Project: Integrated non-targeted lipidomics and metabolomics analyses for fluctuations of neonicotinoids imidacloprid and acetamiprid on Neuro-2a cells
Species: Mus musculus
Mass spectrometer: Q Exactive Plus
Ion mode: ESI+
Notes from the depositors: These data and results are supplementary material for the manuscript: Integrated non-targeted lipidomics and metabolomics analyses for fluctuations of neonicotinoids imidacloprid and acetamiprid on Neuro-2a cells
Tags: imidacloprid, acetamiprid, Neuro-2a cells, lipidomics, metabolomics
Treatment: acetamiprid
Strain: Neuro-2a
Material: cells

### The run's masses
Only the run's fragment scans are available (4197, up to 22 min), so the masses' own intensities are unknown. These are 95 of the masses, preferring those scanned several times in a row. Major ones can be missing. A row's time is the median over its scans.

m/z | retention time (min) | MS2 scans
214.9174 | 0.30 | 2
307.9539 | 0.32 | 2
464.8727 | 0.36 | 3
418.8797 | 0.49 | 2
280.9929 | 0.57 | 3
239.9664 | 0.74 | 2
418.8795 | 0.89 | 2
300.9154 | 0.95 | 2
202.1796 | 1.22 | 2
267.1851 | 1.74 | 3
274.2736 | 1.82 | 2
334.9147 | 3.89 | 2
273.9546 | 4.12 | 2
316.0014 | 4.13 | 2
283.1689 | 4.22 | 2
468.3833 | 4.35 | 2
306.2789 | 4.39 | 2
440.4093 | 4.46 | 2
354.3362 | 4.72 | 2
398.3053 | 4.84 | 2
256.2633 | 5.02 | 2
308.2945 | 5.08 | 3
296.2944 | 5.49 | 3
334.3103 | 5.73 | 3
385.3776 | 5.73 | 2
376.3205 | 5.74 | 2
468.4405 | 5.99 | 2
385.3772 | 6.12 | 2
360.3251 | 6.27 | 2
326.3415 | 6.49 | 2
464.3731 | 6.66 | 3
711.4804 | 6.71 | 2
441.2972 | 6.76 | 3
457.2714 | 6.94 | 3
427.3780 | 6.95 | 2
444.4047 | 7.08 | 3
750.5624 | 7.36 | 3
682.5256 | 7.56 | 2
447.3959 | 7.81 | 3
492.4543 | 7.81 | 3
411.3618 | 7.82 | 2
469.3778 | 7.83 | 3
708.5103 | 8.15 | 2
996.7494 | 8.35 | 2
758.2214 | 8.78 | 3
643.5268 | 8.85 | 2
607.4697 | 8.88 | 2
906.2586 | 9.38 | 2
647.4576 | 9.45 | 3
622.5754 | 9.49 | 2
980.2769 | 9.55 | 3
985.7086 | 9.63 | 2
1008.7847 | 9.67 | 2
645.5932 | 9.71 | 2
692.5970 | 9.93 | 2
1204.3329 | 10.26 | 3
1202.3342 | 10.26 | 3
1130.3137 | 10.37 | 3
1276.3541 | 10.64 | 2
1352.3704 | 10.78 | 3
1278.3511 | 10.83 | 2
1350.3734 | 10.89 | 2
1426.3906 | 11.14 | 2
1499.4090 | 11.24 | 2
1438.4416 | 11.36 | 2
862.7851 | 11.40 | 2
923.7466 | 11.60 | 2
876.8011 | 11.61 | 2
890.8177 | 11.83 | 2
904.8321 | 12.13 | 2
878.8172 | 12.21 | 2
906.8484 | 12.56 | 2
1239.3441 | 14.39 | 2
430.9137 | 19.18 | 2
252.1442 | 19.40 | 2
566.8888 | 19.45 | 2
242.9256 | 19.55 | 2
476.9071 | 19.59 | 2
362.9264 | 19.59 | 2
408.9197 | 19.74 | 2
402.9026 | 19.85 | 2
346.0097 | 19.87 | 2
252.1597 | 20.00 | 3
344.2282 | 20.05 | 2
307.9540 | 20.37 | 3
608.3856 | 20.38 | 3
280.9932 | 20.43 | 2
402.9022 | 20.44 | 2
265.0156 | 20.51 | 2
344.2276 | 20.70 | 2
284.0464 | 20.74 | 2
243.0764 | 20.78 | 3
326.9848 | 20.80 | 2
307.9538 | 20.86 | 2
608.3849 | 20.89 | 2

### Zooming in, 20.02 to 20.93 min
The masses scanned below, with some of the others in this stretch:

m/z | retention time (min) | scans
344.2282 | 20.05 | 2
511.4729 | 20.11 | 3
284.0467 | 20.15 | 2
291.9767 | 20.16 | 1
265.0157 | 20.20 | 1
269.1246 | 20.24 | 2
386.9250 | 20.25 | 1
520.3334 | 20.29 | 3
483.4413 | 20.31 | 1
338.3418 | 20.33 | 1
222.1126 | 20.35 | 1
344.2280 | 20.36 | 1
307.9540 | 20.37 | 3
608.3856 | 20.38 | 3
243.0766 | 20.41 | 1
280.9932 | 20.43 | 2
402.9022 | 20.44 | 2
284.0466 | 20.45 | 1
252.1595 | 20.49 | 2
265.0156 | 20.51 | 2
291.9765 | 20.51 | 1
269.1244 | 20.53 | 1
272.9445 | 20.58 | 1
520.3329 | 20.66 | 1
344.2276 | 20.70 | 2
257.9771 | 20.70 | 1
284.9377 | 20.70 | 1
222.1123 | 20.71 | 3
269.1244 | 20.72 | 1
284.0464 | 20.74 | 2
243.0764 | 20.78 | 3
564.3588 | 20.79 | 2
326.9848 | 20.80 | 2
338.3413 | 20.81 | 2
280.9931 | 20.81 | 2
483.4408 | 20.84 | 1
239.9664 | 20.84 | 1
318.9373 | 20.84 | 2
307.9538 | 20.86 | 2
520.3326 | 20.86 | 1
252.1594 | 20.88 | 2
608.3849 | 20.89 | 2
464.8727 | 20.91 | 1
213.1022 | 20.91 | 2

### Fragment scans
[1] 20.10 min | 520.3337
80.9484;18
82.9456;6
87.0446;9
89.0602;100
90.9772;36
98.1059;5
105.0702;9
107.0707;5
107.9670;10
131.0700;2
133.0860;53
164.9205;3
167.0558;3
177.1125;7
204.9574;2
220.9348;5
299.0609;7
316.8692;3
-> [M+NH4]+ of C22H46O12: undecaethylene glycol, OCCOCCOCCOCCOCCOCCOCCOCCOCCOCCOCCO, or an isomer much like it. Confidence 0.90. Class: Organooxygen compounds.
Candidates for C22H46O12 [M+NH4]+, with the chance of each:
undecaethylene glycol, OCCOCCOCCOCCOCCOCCOCCOCCOCCOCCOCCO (0.40)
none of these (0.60)
Peaks:
177.1125 C8H17O4+
133.0860 C6H13O3+
107.0707 C4H11O3+
105.0702 C8H9+
89.0602 C4H9O2+
87.0446 C4H7O2+

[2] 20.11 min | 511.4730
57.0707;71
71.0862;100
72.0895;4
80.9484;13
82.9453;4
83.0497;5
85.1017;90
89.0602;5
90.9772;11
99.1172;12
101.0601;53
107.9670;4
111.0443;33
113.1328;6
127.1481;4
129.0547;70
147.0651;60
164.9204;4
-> Composition C32H63O4+; not identified further. Confidence 0.98. Class: Fatty Acyls.
Peaks:
147.0651 C6H11O4+
129.0547 C6H9O3+
127.1481 C9H19+
113.1328 C8H17+
111.0443 C6H7O2+
101.0601 C5H9O2+
99.1172 C7H15+
85.1017 C6H13+
83.0497 C5H7O+
71.0862 C5H11+
57.0707 C4H9+

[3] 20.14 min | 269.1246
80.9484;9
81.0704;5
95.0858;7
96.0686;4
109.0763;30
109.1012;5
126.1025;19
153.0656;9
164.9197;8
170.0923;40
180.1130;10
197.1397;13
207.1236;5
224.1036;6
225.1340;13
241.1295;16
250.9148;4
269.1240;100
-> Ion C11H17N4O4+, likely [M+H]+ of C11H16N4O4; structure open. Confidence 0.97. Class: Carboxylic acids and derivatives.
Candidates for C11H16N4O4 [M+H]+, with the chance of each:
Cn1cncc1CC(NC(=O)CCNC=O)C(=O)O (in silico) (0.22)
none of these (0.78)
Peaks:
269.1240 C11H17N4O4+ (precursor)
241.1295 C10H17N4O3+
224.1036 C10H14N3O3+
207.1236 C10H15N4O+
197.1397 C9H17N4O+
180.1130 C9H14N3O+
170.0923 C7H12N3O2+
153.0656 C7H9N2O2+
126.1025 C6H12N3+
109.1012 C8H13+
109.0763 C6H9N2+
95.0858 C7H11+
81.0704 C6H9+

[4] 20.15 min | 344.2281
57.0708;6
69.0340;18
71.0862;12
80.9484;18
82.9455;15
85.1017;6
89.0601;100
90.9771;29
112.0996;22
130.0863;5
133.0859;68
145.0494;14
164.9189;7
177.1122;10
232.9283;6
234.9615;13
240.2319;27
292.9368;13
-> Best structure, with high confidence: heptaethylene glycol, OCCOCCOCCOCCOCCOCCOCCO (C14H30O8, [M+NH4]+). Confidence 0.95.
Candidates for C14H30O8 [M+NH4]+, with the chance of each:
heptaethylene glycol, OCCOCCOCCOCCOCCOCCOCCO (0.95)
none of these (0.05)
Peaks:
177.1122 C8H17O4+ (piece *CCOCCOCCOCCO)
145.0494 C6H9O4+
133.0859 C6H13O3+ (piece *CCOCCOCCO)
89.0601 C4H9O2+ (piece *CCOCCO)
85.1017 C6H13+
71.0862 C5H11+
69.0340 C4H5O+
57.0708 C4H9+

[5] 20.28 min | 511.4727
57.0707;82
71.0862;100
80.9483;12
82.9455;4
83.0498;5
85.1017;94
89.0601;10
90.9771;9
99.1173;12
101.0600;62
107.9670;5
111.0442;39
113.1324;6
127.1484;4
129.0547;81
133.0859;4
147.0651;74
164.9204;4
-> Composition C32H63O4+; not identified further. Confidence 0.98. Class: Fatty Acyls.
Peaks:
147.0651 C6H11O4+
129.0547 C6H9O3+
127.1484 C9H19+
113.1324 C8H17+
111.0442 C6H7O2+
101.0600 C5H9O2+
99.1173 C7H15+
85.1017 C6H13+
83.0498 C5H7O+
71.0862 C5H11+
57.0707 C4H9+

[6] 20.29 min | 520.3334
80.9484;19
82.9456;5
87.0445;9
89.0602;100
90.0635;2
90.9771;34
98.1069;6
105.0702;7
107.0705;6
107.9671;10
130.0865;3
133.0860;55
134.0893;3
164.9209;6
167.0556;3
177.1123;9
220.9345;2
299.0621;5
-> [M+NH4]+ of C22H46O12: undecaethylene glycol, OCCOCCOCCOCCOCCOCCOCCOCCOCCOCCOCCO, or an isomer much like it. Confidence 0.91. Class: Organooxygen compounds.
Candidates for C22H46O12 [M+NH4]+, with the chance of each:
undecaethylene glycol, OCCOCCOCCOCCOCCOCCOCCOCCOCCOCCOCCO (0.41)
none of these (0.59)
Peaks:
177.1123 C8H17O4+
133.0860 C6H13O3+
107.0705 C4H11O3+
105.0702 C8H9+
89.0602 C4H9O2+
87.0445 C4H7O2+

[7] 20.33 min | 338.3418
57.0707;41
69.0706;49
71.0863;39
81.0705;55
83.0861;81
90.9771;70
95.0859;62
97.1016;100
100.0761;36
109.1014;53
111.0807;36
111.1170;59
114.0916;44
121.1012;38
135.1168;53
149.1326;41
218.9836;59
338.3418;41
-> Composition C22H44NO+; not identified further. Confidence 1.00. Class: Fatty Acyls.
Peaks:
338.3418 C22H44NO+ (precursor)
149.1326 C11H17+
135.1168 C10H15+
121.1012 C9H13+
114.0916 C6H12NO+
111.1170 C8H15+
111.0807 C7H11O+
109.1014 C8H13+
100.0761 C5H10NO+
97.1016 C7H13+
95.0859 C7H11+
83.0861 C6H11+
81.0705 C6H9+
71.0863 C5H11+
69.0706 C5H9+
57.0707 C4H9+

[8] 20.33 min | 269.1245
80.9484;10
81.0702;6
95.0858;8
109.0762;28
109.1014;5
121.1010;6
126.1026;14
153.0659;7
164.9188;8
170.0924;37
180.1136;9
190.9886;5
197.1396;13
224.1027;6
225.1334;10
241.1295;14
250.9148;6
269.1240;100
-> Ion C11H17N4O4+, likely [M+H]+ of C11H16N4O4; structure open. Confidence 0.96. Class: Carboxylic acids and derivatives.
Candidates for C11H16N4O4 [M+H]+, with the chance of each:
Cn1cncc1CC(NC(=O)CCNC=O)C(=O)O (in silico) (0.22)
none of these (0.78)
Peaks:
269.1240 C11H17N4O4+ (precursor)
241.1295 C10H17N4O3+
224.1027 C10H14N3O3+
197.1396 C9H17N4O+
180.1136 C9H14N3O+
170.0924 C7H12N3O2+
153.0659 C7H9N2O2+
126.1026 C6H12N3+
121.1010 C9H13+
109.1014 C8H13+
109.0762 C6H9N2+
95.0858 C7H11+
81.0702 C6H9+

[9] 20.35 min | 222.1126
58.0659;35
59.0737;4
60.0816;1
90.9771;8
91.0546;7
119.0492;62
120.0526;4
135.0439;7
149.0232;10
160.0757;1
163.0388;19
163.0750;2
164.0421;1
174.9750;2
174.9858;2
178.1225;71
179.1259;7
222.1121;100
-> Composition C12H16NO3+; not identified further. Confidence 1.00.
Candidates for C12H16NO3 [M]+, with the chance of each:
C[N+](C)(C)CC(=O)c1ccc(C(=O)O)cc1 (in silico) (0.09)
C[N+](C)(C)C(C(=O)O)C(=O)c1ccccc1 (in silico) (0.07)
none of these (0.84)
Peaks:
222.1121 C12H16NO3+ (precursor)
178.1225 C11H16NO+
163.0388 C9H7O3+
149.0232 C8H5O3+
135.0439 C8H7O2+
119.0492 C8H7O+
91.0546 C7H7+
58.0659 C3H8N+

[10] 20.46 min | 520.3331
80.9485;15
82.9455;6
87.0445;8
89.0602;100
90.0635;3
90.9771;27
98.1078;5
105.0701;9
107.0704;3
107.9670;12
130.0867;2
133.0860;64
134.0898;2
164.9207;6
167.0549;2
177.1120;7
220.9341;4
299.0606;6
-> [M+NH4]+ of C22H46O12: undecaethylene glycol, OCCOCCOCCOCCOCCOCCOCCOCCOCCOCCOCCO, or an isomer much like it. Confidence 0.91. Class: Organooxygen compounds.
Candidates for C22H46O12 [M+NH4]+, with the chance of each:
undecaethylene glycol, OCCOCCOCCOCCOCCOCCOCCOCCOCCOCCOCCO (0.41)
none of these (0.59)
Peaks:
177.1120 C8H17O4+
133.0860 C6H13O3+
105.0701 C8H9+
89.0602 C4H9O2+
87.0445 C4H7O2+

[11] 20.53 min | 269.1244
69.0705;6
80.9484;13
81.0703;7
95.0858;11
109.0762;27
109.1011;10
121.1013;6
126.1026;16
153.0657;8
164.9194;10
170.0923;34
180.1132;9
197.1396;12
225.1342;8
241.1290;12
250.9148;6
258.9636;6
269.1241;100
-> Ion C11H17N4O4+, likely [M+H]+ of C11H16N4O4; structure open. Confidence 0.97. Class: Carboxylic acids and derivatives.
Candidates for C11H16N4O4 [M+H]+, with the chance of each:
Cn1cncc1CC(NC(=O)CCNC=O)C(=O)O (in silico) (0.22)
none of these (0.78)
Peaks:
269.1241 C11H17N4O4+ (precursor)
241.1290 C10H17N4O3+
225.1342 C10H17N4O2+
197.1396 C9H17N4O+
180.1132 C9H14N3O+
170.0923 C7H12N3O2+
153.0657 C7H9N2O2+
126.1026 C6H12N3+
121.1013 C9H13+
109.1011 C8H13+
109.0762 C6H9N2+
95.0858 C7H11+
81.0703 C6H9+
69.0705 C5H9+

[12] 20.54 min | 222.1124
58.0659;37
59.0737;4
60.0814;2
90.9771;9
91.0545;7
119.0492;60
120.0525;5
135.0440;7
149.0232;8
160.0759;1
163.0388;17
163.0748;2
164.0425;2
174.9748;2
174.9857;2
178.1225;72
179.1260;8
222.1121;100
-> Composition C12H16NO3+; not identified further. Confidence 1.00.
Candidates for C12H16NO3 [M]+, with the chance of each:
C[N+](C)(C)CC(=O)c1ccc(C(=O)O)cc1 (in silico) (0.09)
C[N+](C)(C)C(C(=O)O)C(=O)c1ccccc1 (in silico) (0.07)
none of these (0.84)
Peaks:
222.1121 C12H16NO3+ (precursor)
178.1225 C11H16NO+
163.0388 C9H7O3+
149.0232 C8H5O3+
135.0440 C8H7O2+
119.0492 C8H7O+
91.0545 C7H7+
58.0659 C3H8N+

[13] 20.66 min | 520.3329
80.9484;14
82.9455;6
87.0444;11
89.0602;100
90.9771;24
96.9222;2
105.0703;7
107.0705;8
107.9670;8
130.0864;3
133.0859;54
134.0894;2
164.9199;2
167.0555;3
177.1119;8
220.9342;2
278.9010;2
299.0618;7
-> C22H46O12, [M+NH4]+: undecaethylene glycol or an isomer (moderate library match). OCCOCCOCCOCCOCCOCCOCCOCCOCCOCCOCCO. Class: Organic oxygen compounds / Organooxygen compounds.
Peaks:
177.1119 C8H17O4+
133.0859 C6H13O3+
89.0602 C4H9O2+
87.0444 C4H7O2+

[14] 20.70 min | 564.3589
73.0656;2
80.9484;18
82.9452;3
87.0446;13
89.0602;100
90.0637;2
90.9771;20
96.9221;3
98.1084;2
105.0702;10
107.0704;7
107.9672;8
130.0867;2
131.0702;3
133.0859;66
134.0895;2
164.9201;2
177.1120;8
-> C24H50O13, [M+NH4]+: dodecaethylene glycol or an isomer (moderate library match). OCCOCCOCCOCCOCCOCCOCCOCCOCCOCCOCCOCCO. Class: Organooxygen compounds.
Peaks:
177.1120 C8H17O4+
133.0859 C6H13O3+
131.0702 C6H11O3+
89.0602 C4H9O2+
87.0446 C4H7O2+
73.0656 C4H9O+

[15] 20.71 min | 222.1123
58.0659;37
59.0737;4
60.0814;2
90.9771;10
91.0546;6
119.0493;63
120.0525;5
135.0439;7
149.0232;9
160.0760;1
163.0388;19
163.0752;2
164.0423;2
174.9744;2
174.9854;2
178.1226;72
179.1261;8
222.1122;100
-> Composition C12H16NO3+; not identified further. Confidence 1.00.
Candidates for C12H16NO3 [M]+, with the chance of each:
C[N+](C)(C)CC(=O)c1ccc(C(=O)O)cc1 (in silico) (0.09)
C[N+](C)(C)C(C(=O)O)C(=O)c1ccccc1 (in silico) (0.07)
none of these (0.84)
Peaks:
222.1122 C12H16NO3+ (precursor)
178.1226 C11H16NO+
163.0388 C9H7O3+
149.0232 C8H5O3+
135.0439 C8H7O2+
119.0493 C8H7O+
91.0546 C7H7+
58.0659 C3H8N+

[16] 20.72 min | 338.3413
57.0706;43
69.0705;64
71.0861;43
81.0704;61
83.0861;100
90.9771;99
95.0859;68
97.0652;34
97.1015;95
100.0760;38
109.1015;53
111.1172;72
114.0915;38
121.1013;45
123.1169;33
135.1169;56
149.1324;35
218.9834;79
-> Lipid FA 22:1 amide (C22H43NO, [M+H]+), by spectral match. Class: fatty acid amide.
Peaks:
149.1324 C11H17+
135.1169 C10H15+
121.1013 C9H13+
114.0915 C6H12NO+
111.1172 C8H15+
109.1015 C8H13+
100.0760 C5H10NO+
97.1015 C7H13+
97.0652 C6H9O+
95.0859 C7H11+
83.0861 C6H11+
81.0704 C6H9+
71.0861 C5H11+
69.0705 C5H9+
57.0706 C4H9+

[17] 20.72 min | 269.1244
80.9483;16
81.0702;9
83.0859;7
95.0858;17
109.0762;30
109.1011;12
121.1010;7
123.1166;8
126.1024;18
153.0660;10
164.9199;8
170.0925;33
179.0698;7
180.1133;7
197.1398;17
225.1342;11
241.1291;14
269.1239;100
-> Ion C11H17N4O4+, likely [M+H]+ of C11H16N4O4; structure open. Confidence 0.96. Class: Carboxylic acids and derivatives.
Candidates for C11H16N4O4 [M+H]+, with the chance of each:
Cn1cncc1CC(NC(=O)CCNC=O)C(=O)O (in silico) (0.22)
none of these (0.78)
Peaks:
269.1239 C11H17N4O4+ (precursor)
241.1291 C10H17N4O3+
225.1342 C10H17N4O2+
197.1398 C9H17N4O+
180.1133 C9H14N3O+
170.0925 C7H12N3O2+
153.0660 C7H9N2O2+
126.1024 C6H12N3+
121.1010 C9H13+
109.1011 C8H13+
109.0762 C6H9N2+
95.0858 C7H11+
83.0859 C6H11+
81.0702 C6H9+

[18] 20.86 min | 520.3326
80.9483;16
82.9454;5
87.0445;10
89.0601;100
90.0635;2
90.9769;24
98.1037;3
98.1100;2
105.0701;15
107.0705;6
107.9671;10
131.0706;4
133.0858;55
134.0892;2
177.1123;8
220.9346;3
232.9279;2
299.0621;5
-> [M+NH4]+ of C22H46O12: undecaethylene glycol, OCCOCCOCCOCCOCCOCCOCCOCCOCCOCCOCCO, or an isomer much like it. Confidence 0.91. Class: Organooxygen compounds.
Candidates for C22H46O12 [M+NH4]+, with the chance of each:
undecaethylene glycol, OCCOCCOCCOCCOCCOCCOCCOCCOCCOCCOCCO (0.41)
none of these (0.59)
Peaks:
177.1123 C8H17O4+
133.0858 C6H13O3+
131.0706 C6H11O3+
107.0705 C4H11O3+
105.0701 C8H9+
89.0601 C4H9O2+
87.0445 C4H7O2+

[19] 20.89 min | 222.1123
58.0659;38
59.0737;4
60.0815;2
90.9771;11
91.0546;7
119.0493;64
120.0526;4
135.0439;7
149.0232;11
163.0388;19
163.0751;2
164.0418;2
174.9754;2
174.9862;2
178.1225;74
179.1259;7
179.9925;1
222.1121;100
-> Composition C12H16NO3+; not identified further. Confidence 1.00.
Candidates for C12H16NO3 [M]+, with the chance of each:
C[N+](C)(C)CC(=O)c1ccc(C(=O)O)cc1 (in silico) (0.09)
C[N+](C)(C)C(C(=O)O)C(=O)c1ccccc1 (in silico) (0.07)
none of these (0.84)
Peaks:
222.1121 C12H16NO3+ (precursor)
178.1225 C11H16NO+
163.0388 C9H7O3+
149.0232 C8H5O3+
135.0439 C8H7O2+
119.0493 C8H7O+
91.0546 C7H7+
58.0659 C3H8N+

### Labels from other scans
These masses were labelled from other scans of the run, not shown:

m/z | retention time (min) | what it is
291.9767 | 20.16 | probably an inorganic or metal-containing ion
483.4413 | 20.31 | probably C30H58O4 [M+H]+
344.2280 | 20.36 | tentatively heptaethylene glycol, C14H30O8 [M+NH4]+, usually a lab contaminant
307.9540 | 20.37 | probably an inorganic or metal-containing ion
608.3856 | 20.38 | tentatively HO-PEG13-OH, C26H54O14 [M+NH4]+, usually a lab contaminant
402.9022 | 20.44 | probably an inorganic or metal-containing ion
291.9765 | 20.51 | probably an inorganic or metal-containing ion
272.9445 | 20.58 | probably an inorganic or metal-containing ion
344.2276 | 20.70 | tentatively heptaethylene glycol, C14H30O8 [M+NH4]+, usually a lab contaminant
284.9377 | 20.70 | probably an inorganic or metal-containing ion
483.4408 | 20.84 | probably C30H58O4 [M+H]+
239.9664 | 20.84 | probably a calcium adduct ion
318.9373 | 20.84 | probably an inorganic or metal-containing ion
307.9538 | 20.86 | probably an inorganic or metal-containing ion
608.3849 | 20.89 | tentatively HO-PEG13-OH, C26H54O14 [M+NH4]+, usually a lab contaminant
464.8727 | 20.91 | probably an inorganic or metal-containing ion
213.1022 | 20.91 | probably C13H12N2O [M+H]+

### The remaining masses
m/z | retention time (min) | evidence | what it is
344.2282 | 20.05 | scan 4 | heptaethylene glycol, C14H30O8 [M+NH4]+, usually a lab contaminant
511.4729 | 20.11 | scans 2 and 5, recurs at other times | C32H63O4+ (perhaps background, or a peak's tail)
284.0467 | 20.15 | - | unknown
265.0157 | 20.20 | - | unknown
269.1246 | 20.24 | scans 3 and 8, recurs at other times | probably C11H16N4O4 [M+H]+ (perhaps background, or a peak's tail)
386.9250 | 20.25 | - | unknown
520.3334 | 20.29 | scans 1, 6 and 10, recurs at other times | undecaethylene glycol or an isomer, C22H46O12 [M+NH4]+, usually a lab contaminant (perhaps background, or a peak's tail)
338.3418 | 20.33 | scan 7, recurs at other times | C22H44NO+ (perhaps background, or a peak's tail)
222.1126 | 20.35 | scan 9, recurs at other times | C12H16NO3+ (perhaps background, or a peak's tail)
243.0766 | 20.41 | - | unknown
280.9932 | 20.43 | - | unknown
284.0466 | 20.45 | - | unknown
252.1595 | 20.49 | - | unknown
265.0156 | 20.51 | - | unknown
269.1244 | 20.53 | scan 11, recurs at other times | probably C11H16N4O4 [M+H]+ (perhaps background, or a peak's tail)
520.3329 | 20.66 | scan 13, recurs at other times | tentatively undecaethylene glycol or an isomer, C22H46O12 [M+NH4]+, usually a lab contaminant (perhaps background, or a peak's tail)
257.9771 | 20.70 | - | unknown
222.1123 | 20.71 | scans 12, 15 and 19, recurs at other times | C12H16NO3+ (perhaps background, or a peak's tail)
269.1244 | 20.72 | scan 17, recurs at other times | probably C11H16N4O4 [M+H]+ (perhaps background, or a peak's tail)
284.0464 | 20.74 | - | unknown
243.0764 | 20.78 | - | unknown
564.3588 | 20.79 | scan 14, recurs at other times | tentatively dodecaethylene glycol or an isomer, C24H50O13 [M+NH4]+, usually a lab contaminant (perhaps background, or a peak's tail)
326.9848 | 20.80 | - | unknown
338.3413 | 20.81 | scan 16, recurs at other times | putatively FA 22:1 amide, C22H43NO [M+H]+, usually a lab contaminant (perhaps background, or a peak's tail)
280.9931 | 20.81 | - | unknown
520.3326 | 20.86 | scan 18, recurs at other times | undecaethylene glycol or an isomer, C22H46O12 [M+NH4]+, usually a lab contaminant (perhaps background, or a peak's tail)
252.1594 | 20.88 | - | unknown